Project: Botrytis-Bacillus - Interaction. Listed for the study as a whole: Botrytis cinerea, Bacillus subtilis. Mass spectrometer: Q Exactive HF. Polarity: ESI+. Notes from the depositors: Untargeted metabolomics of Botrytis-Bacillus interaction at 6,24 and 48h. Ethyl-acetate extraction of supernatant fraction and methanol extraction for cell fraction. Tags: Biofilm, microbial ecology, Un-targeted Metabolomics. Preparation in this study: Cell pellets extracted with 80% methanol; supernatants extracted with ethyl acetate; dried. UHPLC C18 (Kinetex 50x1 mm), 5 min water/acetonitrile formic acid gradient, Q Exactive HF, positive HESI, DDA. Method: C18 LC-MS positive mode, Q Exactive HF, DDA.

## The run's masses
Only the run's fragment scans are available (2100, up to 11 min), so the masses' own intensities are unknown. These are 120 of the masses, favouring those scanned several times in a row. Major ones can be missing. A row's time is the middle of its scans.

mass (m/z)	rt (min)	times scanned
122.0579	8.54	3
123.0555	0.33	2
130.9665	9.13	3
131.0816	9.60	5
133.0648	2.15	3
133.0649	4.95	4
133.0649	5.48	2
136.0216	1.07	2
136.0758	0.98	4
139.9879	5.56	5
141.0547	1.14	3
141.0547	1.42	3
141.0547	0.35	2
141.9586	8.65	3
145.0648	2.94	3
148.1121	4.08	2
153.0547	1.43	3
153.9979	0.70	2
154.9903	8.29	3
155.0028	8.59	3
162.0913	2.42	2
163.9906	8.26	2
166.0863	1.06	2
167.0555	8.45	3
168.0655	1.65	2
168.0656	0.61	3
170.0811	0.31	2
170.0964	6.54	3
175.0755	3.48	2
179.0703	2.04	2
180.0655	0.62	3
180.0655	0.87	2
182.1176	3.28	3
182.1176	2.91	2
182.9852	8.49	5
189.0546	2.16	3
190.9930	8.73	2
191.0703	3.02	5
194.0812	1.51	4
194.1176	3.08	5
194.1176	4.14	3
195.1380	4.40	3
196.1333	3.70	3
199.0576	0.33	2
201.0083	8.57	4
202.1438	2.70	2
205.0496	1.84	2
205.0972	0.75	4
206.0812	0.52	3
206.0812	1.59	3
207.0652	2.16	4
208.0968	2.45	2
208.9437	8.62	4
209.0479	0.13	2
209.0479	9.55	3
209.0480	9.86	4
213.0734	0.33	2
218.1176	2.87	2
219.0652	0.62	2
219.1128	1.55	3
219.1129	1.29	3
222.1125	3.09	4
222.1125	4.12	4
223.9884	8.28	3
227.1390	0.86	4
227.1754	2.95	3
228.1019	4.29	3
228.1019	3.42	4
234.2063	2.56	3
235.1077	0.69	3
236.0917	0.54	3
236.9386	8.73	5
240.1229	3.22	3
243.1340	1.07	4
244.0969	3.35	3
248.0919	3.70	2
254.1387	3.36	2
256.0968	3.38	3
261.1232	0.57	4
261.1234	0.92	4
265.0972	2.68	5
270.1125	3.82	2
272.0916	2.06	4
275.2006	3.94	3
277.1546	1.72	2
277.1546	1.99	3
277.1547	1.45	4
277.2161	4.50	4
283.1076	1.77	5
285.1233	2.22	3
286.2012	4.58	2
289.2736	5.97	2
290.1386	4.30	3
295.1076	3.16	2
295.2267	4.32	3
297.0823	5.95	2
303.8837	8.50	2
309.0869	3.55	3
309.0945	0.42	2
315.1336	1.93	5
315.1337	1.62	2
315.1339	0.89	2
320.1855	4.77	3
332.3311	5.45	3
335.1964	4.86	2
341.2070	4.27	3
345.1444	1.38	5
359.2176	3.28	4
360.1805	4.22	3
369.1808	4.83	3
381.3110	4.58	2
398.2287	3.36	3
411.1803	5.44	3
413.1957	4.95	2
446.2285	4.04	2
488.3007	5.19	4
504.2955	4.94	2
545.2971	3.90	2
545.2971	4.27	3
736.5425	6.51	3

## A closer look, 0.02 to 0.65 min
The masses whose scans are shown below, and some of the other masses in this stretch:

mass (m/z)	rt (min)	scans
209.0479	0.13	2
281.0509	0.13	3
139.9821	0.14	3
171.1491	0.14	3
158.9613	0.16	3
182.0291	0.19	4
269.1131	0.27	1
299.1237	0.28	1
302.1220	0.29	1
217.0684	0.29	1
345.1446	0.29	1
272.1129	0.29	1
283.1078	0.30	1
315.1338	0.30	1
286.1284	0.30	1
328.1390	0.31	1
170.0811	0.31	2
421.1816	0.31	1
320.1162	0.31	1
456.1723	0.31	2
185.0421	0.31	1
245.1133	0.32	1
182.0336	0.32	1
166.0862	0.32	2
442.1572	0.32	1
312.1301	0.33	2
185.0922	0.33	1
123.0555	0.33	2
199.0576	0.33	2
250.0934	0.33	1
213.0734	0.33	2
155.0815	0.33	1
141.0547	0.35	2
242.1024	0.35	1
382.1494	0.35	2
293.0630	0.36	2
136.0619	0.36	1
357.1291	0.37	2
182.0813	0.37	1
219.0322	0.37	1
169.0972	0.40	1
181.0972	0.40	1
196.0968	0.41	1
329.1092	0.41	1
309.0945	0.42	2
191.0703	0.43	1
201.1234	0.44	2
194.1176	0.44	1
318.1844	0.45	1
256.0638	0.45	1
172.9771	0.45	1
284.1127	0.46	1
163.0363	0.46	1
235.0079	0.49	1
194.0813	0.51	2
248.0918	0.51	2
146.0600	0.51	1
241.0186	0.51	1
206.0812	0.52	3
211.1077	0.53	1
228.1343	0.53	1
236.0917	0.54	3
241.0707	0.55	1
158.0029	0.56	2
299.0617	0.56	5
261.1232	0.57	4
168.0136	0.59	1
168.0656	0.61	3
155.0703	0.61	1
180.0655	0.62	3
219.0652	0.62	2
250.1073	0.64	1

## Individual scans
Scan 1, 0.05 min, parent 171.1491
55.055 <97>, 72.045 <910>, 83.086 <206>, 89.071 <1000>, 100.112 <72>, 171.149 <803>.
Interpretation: C9H19N2O+; most likely C9H18N2O as [M+H]+. No structure assigned. (p = 0.90).
Candidates for C9H18N2O [M+H]+, with the chance of each: 28% 3-Cyclohexyl-1,1-dimethylurea, CN(C)C(=O)NC1CCCCC1; 72% none of these
Peak formulas, by exact mass: 55.055: C4H7+ (loss of C5H12N2O); 72.045: C3H6NO+ (loss of C6H13N); 83.086: C6H11+ (loss of C3H8N2O); 89.071: C3H9N2O+ (loss of C6H10); 100.112: C6H14N+ (loss of C3H5NO); 171.149: precursor

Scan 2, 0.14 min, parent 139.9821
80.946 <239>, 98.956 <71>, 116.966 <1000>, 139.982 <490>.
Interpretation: Reads as inorganic or metal-containing ion. (p = 0.80)

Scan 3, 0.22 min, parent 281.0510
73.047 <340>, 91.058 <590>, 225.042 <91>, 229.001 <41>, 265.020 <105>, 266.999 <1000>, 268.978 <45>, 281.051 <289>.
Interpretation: Reads as siloxane background ion. (p = 0.95)

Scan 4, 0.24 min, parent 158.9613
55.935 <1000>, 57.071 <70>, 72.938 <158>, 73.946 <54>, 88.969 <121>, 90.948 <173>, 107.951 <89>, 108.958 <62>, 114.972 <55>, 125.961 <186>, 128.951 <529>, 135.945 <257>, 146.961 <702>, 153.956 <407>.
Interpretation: Reads as salt cluster ion. (p = 0.80)

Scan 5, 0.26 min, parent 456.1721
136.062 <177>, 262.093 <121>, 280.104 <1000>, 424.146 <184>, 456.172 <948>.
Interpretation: Losses from the precursor: CH4O to 424.146. Small ions: 136.062 C5H6N5+. Often a marker: 136.062 (protonated adenine); isomers are possible. Ranked ion formulas (unconfirmed): C18H26N5O9+, score 0.48. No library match.

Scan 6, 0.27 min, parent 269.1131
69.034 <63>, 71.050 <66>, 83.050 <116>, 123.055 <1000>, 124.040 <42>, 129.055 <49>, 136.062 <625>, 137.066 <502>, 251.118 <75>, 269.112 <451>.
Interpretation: C12H17N2O5+; most likely C12H17N2O5 as [M]+. No structure assigned.

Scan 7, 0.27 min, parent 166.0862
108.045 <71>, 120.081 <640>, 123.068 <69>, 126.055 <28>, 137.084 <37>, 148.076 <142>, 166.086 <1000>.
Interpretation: [M+H]+ of C9H11NO2, probably Phenylalanine, NC(Cc1ccccc1)C(=O)O. (p = 0.74).
Candidates for C9H11NO2 [M+H]+, with the chance of each: 74% Phenylalanine, NC(Cc1ccccc1)C(=O)O; 26% none of these
Peak formulas, by exact mass: 108.045: C6H6NO+ (loss of C3H6O); 120.081: C8H10N+ phenylalanine immonium; 123.068: C7H9NO+•; 126.055: C6H8NO2+ (loss of C3H4); 148.076: C9H10NO+ (loss of H2O); 166.086: precursor

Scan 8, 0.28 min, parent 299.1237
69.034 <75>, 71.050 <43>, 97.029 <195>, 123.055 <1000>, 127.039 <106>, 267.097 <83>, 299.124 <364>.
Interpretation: C13H19N2O6+; most likely C13H19N2O6 as [M]+. No structure assigned. (p = 0.75). Likely class: Organooxygen compounds.
Candidates for C13H19N2O6 [M]+, with the chance of each: 16% COC1OC(C[n+]2cccc(C(N)=O)c2)C(O)C(O)C1O (in silico); 4% COC1OC(CO)C(O)C(O)C1[n+]1cccc(C(N)=O)c1 (in silico); 80% none of these
Peak formulas, by exact mass: 69.034: C4H5O+; 71.050: C4H7O+; 97.029: C5H5O2+; 123.055: C6H7N2O+ (loss of C7H12O5); 127.039: C6H7O3+ (loss of C7H12N2O3); 299.124: precursor

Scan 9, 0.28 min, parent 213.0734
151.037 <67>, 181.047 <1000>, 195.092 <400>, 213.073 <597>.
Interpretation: C8H14NaO5+; most likely C8H14O5 as [M+Na]+. No structure assigned. (p = 0.89).
Peak formulas, by exact mass: 151.037: C6H8NaO3+ (loss of C2H6O2); 181.047: C7H10NaO4+ (loss of CH4O); 213.073: precursor

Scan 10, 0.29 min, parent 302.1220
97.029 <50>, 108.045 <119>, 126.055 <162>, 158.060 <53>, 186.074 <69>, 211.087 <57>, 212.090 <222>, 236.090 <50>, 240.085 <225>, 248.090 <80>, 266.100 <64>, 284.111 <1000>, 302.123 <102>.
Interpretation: C11H21NNaO7+; most likely C11H21NO7 as [M+Na]+. No structure assigned. This scan alone may not settle the call. (p = 0.80).
Candidates for C11H21NO7 [M+Na]+, with the chance of each: 11% CC(C)C(NC(C=O)C(O)C(O)C(O)CO)C(=O)O; 6% CC(C)C(NC1OC(CO)C(O)C(O)C1O)C(=O)O; 83% none of these
Peak formulas, by exact mass: 97.029: C5H5O2+; 108.045: C6H6NO+; 126.055: C6H8NO2+; 158.060: C10H8NO+; 186.074: C6H13NNaO4+ (loss of C5H8O3); 212.090: C8H15NNaO4+ (loss of C3H6O3); 240.085: C9H15NNaO5+ (loss of C2H6O2); 284.111: C11H19NNaO6+ (loss of H2O); 302.123: precursor

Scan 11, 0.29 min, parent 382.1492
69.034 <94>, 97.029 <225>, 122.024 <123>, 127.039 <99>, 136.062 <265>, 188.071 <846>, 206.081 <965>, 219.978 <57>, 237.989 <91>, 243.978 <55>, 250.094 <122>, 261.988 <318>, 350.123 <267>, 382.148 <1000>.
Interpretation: Losses from the precursor: CH4O to 350.123. Small ions: 136.062 C5H6N5+, 127.039 C6H7O3+, 97.029 C5H5O2+. Often a marker: 136.062 (protonated adenine); isomers are possible. Formula: undetermined. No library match.

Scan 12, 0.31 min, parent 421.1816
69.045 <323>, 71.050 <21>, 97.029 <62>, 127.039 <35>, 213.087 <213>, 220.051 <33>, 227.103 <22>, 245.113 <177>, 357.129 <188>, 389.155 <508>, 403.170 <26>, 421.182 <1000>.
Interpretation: Best ion formula, uncertain: C17H29N2O10+. (p = 0.68).
Peak formulas, by exact mass: 69.045: C3H5N2+; 97.029: C5H5O2+; 127.039: C6H7O3+; 213.087: C9H13N2O4+; 227.103: C10H15N2O4+ (loss of C7H14O6); 245.113: C10H17N2O5+ (loss of C7H12O5); 357.129: C15H21N2O8+; 389.155: C16H25N2O9+ (loss of CH4O); 421.182: precursor

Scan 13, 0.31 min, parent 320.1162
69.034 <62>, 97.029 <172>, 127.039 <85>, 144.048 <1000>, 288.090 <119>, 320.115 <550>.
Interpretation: Losses from the precursor: CH4O to 288.090. Ranked ion formulas (unconfirmed): C13H22NO6S+, score 0.87. If right, neutral C13H21NO6S, [M+H]+. Under C13H22NO6S+: peaks explained: 288.090 C12H18NO5S+, 144.048 C6H10NOS+, 127.039 C6H7O3+, 97.029 C5H5O2+, 69.034 C4H5O+. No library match.

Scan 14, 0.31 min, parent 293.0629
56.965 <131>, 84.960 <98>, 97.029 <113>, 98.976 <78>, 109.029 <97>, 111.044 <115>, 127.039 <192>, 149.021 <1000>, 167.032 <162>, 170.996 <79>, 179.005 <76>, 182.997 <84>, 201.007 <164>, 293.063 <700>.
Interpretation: C12H14NaO7+; most likely C12H14O7 as [M+Na]+. No structure assigned. (p = 0.75).
Candidates for C12H14O7 [M+Na]+, with the chance of each: 12% OCc1ccc(C(O)OC(O)c2ccc(CO)o2)o1 (in silico); 88% none of these
Peak formulas, by exact mass: 97.029: C5H5O2+ (loss of C7H9NaO5); 109.029: C6H5O2+ (loss of C6H9NaO5); 111.044: C6H7O2+ (loss of C6H7NaO5); 127.039: C6H7O3+ (loss of C6H7NaO4); 149.021: C6H6NaO3+ (loss of C6H8O4); 167.032: C6H8NaO4+ (loss of C6H6O3); 293.063: precursor

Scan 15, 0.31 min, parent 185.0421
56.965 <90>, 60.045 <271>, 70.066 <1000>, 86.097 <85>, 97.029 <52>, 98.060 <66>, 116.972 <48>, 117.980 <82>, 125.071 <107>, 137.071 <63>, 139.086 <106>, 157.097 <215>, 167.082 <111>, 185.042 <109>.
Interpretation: Formula: undetermined. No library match.

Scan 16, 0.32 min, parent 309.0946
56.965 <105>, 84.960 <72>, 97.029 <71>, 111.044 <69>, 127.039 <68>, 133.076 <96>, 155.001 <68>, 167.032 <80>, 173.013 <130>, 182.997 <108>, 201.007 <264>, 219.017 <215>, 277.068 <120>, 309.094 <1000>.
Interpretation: Probably not a sample metabolite as such: calcium adduct ion, CaC7H22N2O7Na+. (p = 0.60)

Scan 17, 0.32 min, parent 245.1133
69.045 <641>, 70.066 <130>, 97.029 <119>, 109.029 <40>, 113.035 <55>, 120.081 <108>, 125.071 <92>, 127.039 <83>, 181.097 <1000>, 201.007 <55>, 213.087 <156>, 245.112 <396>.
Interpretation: C10H17N2O5+; most likely C10H16N2O5 as [M+H]+. No structure assigned. (p = 0.78).
Peak formulas, by exact mass: 69.045: C3H5N2+ (loss of C7H12O5); 70.066: C4H8N+ (loss of C6H9NO5); 97.029: C5H5O2+ (loss of C5H12N2O3); 109.029: C6H5O2+ (loss of C4H12N2O3); 113.035: C4H5N2O2+ (loss of C6H12O3); 120.081: C8H10N+ (loss of C2H7NO5); 125.071: C6H9N2O+ (loss of C4H8O4); 127.039: C6H7O3+ (loss of C4H10N2O2); 181.097: C9H13N2O2+ (loss of CH2O2 + H2O); 213.087: C9H13N2O4+ (loss of CH4O); 245.112: precursor

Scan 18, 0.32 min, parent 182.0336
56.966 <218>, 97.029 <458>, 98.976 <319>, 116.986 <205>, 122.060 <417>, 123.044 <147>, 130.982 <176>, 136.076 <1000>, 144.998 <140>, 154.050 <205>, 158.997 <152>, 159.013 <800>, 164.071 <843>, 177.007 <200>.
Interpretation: Formula: undetermined. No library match.

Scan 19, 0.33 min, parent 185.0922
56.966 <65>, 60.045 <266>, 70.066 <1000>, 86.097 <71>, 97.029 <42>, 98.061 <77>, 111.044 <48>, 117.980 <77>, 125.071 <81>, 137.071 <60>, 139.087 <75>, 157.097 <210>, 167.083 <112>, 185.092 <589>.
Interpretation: C8H13N2O3+; most likely C8H12N2O3 as [M+H]+. No structure assigned. (p = 0.83).
Candidates for C8H12N2O3 [M+H]+, with the chance of each: 49% O=C1NC(CO)C(=O)N2CCCC12; 51% none of these
Peak formulas, by exact mass: 60.045: C2H6NO+ (loss of C6H7NO2); 70.066: C4H8N+ (loss of C4H5NO3); 86.097: C5H12N+ (loss of C3HNO3); 97.029: C5H5O2+ (loss of C3H8N2O); 98.061: C5H8NO+ (loss of C3H5NO2); 111.044: C6H7O2+ (loss of C2H6N2O); 125.071: C6H9N2O+ (loss of C2H4O2); 137.071: C7H9N2O+ (loss of CH4O2); 139.087: C7H11N2O+ (loss of CH2O2); 157.097: C7H13N2O2+ (loss of CO); 167.083: C8H11N2O2+ (loss of H2O); 185.092: precursor

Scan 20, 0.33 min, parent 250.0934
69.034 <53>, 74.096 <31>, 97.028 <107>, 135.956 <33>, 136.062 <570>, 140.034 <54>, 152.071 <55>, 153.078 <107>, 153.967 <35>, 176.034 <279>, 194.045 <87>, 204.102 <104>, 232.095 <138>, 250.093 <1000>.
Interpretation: Best ion formula, uncertain: C10H12N5O3+. (p = 0.51).
Peak formulas, by exact mass: 69.034: C4H5O+ (loss of C6H7N5O2); 97.028: C5H5O2+ (loss of C5H7N5O); 136.062: C5H6N5+ (loss of C5H6O3); 140.034: C6H6NO3+ (loss of C4H6N4); 152.071: C8H10NO2+ (loss of C2H2N4O); 153.078: C6H9N4O+ (loss of C4H3NO2); 194.045: C7H6N4O3+•; 250.093: precursor

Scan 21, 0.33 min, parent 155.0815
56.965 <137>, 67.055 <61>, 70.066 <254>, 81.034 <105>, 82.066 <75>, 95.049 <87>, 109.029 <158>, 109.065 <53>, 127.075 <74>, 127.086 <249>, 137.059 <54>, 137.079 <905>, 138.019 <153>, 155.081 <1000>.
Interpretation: Composition C7H11N2O2+; not identified further.

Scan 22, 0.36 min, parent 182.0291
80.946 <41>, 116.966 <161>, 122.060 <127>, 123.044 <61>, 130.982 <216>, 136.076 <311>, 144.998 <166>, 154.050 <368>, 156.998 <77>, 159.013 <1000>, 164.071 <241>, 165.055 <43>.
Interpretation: Reads as inorganic or metal-containing ion. This scan alone may not settle the call. (p = 0.78)

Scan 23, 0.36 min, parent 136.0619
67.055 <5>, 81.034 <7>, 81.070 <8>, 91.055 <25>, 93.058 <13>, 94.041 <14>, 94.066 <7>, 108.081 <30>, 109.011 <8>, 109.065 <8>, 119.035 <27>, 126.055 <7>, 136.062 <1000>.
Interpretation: Composition C5H6N5+; not identified further.

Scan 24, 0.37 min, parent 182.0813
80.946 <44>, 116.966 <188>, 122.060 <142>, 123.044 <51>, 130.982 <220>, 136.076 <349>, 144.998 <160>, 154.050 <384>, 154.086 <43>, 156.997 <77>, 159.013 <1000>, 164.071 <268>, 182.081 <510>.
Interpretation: C9H12NO3+; most likely C9H11NO3 as [M+H]+. No structure assigned.

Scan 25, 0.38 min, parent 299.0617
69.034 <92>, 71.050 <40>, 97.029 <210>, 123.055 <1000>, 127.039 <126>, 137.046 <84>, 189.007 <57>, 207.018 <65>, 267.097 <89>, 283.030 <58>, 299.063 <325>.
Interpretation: Small ions: 137.046 C5H5N4O+, 97.029 C5H5O2+. Ranked ion formulas (unconfirmed): C10H11N4O7+, score 0.16. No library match.

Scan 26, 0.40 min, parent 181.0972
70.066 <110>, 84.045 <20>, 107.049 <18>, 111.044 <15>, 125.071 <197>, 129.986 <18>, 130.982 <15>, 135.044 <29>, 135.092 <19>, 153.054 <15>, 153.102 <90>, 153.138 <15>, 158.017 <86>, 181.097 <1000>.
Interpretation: Best ion formula, uncertain: C9H13N2O2+. (p = 0.68).
Peak formulas, by exact mass: 70.066: C4H8N+ (loss of C5H5NO2); 84.045: C4H6NO+ (loss of C5H7NO); 107.049: C7H7O+ (loss of C2H6N2O); 111.044: C6H7O2+ (loss of C3H6N2); 125.071: C6H9N2O+ (loss of C3H4O); 135.044: C8H7O2+ (loss of CH6N2); 135.092: C8H11N2+ (loss of CH2O2); 153.102: C8H13N2O+ (loss of CO); 181.097: precursor

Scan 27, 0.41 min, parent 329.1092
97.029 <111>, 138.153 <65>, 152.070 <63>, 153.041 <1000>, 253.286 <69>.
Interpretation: Ranked ion formulas (unconfirmed): C12H17N4O7+, score 0.73. If right, neutral C12H16N4O7, [M+H]+. Under C12H17N4O7+: assigned ions: 153.041 C5H5N4O2+, 152.070 C8H10NO2+, 97.029 C5H5O2+. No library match.

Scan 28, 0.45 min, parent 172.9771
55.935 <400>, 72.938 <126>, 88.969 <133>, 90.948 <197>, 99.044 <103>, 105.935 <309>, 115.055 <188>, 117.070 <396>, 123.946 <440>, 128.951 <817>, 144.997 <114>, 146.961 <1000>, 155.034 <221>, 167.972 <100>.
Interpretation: Reads as inorganic or metal-containing ion. (p = 0.80)

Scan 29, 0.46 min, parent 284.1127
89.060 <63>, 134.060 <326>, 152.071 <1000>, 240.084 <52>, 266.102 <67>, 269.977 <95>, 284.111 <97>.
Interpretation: C13H18NO6+; most likely C13H17NO6 as [M+H]+. No structure assigned. (p = 0.74).
Peak formulas, by exact mass: 89.060: C4H9O2+ (loss of C9H9NO4); 134.060: C8H8NO+ (loss of C5H10O5); 152.071: C8H10NO2+ (loss of C5H8O4); 266.102: C13H16NO5+ (loss of H2O); 284.111: precursor

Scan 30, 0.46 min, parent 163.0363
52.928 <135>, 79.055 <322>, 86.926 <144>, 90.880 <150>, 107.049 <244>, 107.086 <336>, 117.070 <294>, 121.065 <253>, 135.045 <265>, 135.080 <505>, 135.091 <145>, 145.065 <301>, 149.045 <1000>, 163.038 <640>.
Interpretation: Reads as siloxane background ion. This scan alone may not settle the call. (p = 0.93)

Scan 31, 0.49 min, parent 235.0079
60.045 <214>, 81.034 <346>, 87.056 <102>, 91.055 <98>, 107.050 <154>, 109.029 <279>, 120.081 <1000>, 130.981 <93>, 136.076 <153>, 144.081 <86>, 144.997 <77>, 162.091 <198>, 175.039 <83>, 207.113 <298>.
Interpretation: Small ions: 109.029 C6H5O2+, 81.034 C5H5O+. Formula: undetermined. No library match.

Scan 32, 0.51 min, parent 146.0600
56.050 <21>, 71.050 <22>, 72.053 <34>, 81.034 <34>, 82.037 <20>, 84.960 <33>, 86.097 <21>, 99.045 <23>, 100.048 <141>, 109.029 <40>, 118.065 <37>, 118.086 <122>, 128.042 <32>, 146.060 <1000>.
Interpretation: Best ion formula, uncertain: C9H8NO+.

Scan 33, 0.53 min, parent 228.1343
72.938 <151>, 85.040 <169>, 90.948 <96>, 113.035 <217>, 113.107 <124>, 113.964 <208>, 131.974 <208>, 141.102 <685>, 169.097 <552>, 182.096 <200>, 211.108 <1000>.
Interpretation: C10H18N3O3+; most likely C10H17N3O3 as [M+H]+. No structure assigned. (p = 0.86). Likely class: Carboxylic acids and derivatives.
Candidates for C10H17N3O3 [M+H]+, with the chance of each: 39% Cordycedipeptide A, CCC(C)C1NC(=O)C(CC(N)=O)NC1=O; 20% CC(C)CC1NC(=O)C(CC(N)=O)NC1=O; 41% none of these
Peak formulas, by exact mass: 85.040: C3H5N2O+ (loss of C7H13NO2); 113.035: C4H5N2O2+ (loss of C6H13NO); 113.107: C6H13N2+ (loss of C4H5NO3); 141.102: C7H13N2O+ (loss of C3H5NO2); 169.097: C8H13N2O2+ (loss of C2H5NO); 211.108: C10H15N2O3+ (loss of NH3)

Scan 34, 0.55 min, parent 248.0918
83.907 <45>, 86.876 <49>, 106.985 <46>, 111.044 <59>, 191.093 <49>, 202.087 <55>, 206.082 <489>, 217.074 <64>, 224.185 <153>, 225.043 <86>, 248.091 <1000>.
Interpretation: Best ion formula, uncertain: C13H14NO4+. (p = 0.74).
Candidates for C13H13NO4 [M+H]+, with the chance of each: 13% 1-(4-acetylphenyl)-5-oxopyrrolidine-3-carboxylic acid, CC(=O)c1ccc(N2CC(C(=O)O)CC2=O)cc1; 3% CC(=O)Nc1cc2c(c3c1C(=O)CCC3)OCO2; 84% none of these
Peak formulas, by exact mass: 111.044: C6H7O2+ (loss of C7H7NO2); 191.093: C11H13NO2+•; 202.087: C12H12NO2+ (loss of CH2O2); 206.082: C11H12NO3+ (loss of C2H2O); 217.074: C12H11NO3+•; 248.091: precursor

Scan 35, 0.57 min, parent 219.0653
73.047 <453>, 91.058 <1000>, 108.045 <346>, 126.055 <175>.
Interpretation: Best ion formula, uncertain: C12H11O4+. This ion alone may not settle the call. Some main peaks are unassigned, so the spectrum may be mixed.

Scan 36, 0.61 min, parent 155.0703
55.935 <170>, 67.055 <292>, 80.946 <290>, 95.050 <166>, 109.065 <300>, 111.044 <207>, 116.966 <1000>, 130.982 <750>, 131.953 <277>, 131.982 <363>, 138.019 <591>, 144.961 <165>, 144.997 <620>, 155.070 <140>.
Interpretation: Best ion formula, uncertain: C8H11O3+. Some main peaks are unassigned, so the spectrum may be mixed.

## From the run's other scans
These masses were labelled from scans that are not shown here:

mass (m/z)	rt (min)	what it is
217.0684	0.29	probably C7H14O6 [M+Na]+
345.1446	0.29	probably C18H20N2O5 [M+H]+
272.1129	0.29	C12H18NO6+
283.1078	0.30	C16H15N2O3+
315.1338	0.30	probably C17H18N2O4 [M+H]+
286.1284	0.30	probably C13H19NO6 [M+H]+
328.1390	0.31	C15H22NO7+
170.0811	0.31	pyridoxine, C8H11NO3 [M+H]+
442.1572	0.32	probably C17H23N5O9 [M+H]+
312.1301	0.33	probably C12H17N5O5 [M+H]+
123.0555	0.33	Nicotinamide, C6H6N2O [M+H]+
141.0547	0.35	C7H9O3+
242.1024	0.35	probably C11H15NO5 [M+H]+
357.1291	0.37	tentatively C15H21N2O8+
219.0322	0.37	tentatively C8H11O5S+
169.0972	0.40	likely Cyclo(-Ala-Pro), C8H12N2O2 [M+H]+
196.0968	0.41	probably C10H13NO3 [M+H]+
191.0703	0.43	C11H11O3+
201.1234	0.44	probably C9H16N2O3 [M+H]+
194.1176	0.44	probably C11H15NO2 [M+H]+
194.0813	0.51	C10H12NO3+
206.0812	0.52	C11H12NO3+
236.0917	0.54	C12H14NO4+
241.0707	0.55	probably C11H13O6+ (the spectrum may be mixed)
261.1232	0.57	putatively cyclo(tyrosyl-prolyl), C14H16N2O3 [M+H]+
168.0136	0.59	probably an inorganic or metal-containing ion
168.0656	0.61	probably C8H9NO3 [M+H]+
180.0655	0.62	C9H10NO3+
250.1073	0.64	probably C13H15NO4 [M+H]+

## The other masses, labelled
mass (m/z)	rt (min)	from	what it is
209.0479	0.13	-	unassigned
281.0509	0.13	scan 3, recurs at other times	probably a siloxane background ion (perhaps background, or a peak's tail)
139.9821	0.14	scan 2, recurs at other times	probably an inorganic or metal-containing ion (perhaps background, or a peak's tail)
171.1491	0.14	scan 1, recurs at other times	probably C9H18N2O [M+H]+ (perhaps background, or a peak's tail)
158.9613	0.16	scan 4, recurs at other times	probably a salt cluster ion (perhaps background, or a peak's tail)
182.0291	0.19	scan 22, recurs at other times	probably an inorganic or metal-containing ion (perhaps background, or a peak's tail)
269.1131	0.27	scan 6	probably C12H17N2O5 [M]+
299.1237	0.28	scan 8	probably C13H19N2O6 [M]+
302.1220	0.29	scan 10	probably C11H21NO7 [M+Na]+
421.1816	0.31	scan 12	tentatively C17H29N2O10+
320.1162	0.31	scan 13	unassigned
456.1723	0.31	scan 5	unassigned
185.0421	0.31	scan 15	unassigned
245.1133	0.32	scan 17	probably C10H16N2O5 [M+H]+
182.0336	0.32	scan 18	unassigned
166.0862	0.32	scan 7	likely Phenylalanine, C9H11NO2 [M+H]+
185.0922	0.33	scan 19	probably C8H12N2O3 [M+H]+
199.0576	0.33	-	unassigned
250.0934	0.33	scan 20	tentatively C10H12N5O3+
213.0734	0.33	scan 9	probably C8H14O5 [M+Na]+
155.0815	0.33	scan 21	probably C7H11N2O2+
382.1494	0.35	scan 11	unassigned
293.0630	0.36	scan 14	probably C12H14O7 [M+Na]+
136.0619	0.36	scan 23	probably C5H6N5+
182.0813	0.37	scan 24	probably C9H11NO3 [M+H]+
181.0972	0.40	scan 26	tentatively C9H13N2O2+
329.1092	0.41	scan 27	unassigned
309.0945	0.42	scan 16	probably a calcium adduct ion
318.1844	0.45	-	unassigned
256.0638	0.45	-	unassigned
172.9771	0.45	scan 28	probably an inorganic or metal-containing ion
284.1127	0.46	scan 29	probably C13H17NO6 [M+H]+
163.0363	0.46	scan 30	probably a siloxane background ion
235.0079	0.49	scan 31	unassigned
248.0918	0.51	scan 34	tentatively C13H14NO4+
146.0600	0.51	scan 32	tentatively C9H8NO+
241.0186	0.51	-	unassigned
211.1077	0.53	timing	probably [M+H-NH3]+ of the molecule that gives 228.1343 (C10H17N3O3)
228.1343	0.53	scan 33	probably C10H17N3O3 [M+H]+
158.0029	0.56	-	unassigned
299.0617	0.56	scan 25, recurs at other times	unassigned (perhaps background, or a peak's tail)
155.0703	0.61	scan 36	tentatively C8H11O3+ (the spectrum may be mixed)
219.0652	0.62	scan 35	tentatively C12H11O4+ (the spectrum may be mixed)

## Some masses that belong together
- At 0.53 min, 2 masses probably come from one molecule, C10H17N3O3: 228.1343 [M+H]+ and 211.1077 [M+H-NH3]+.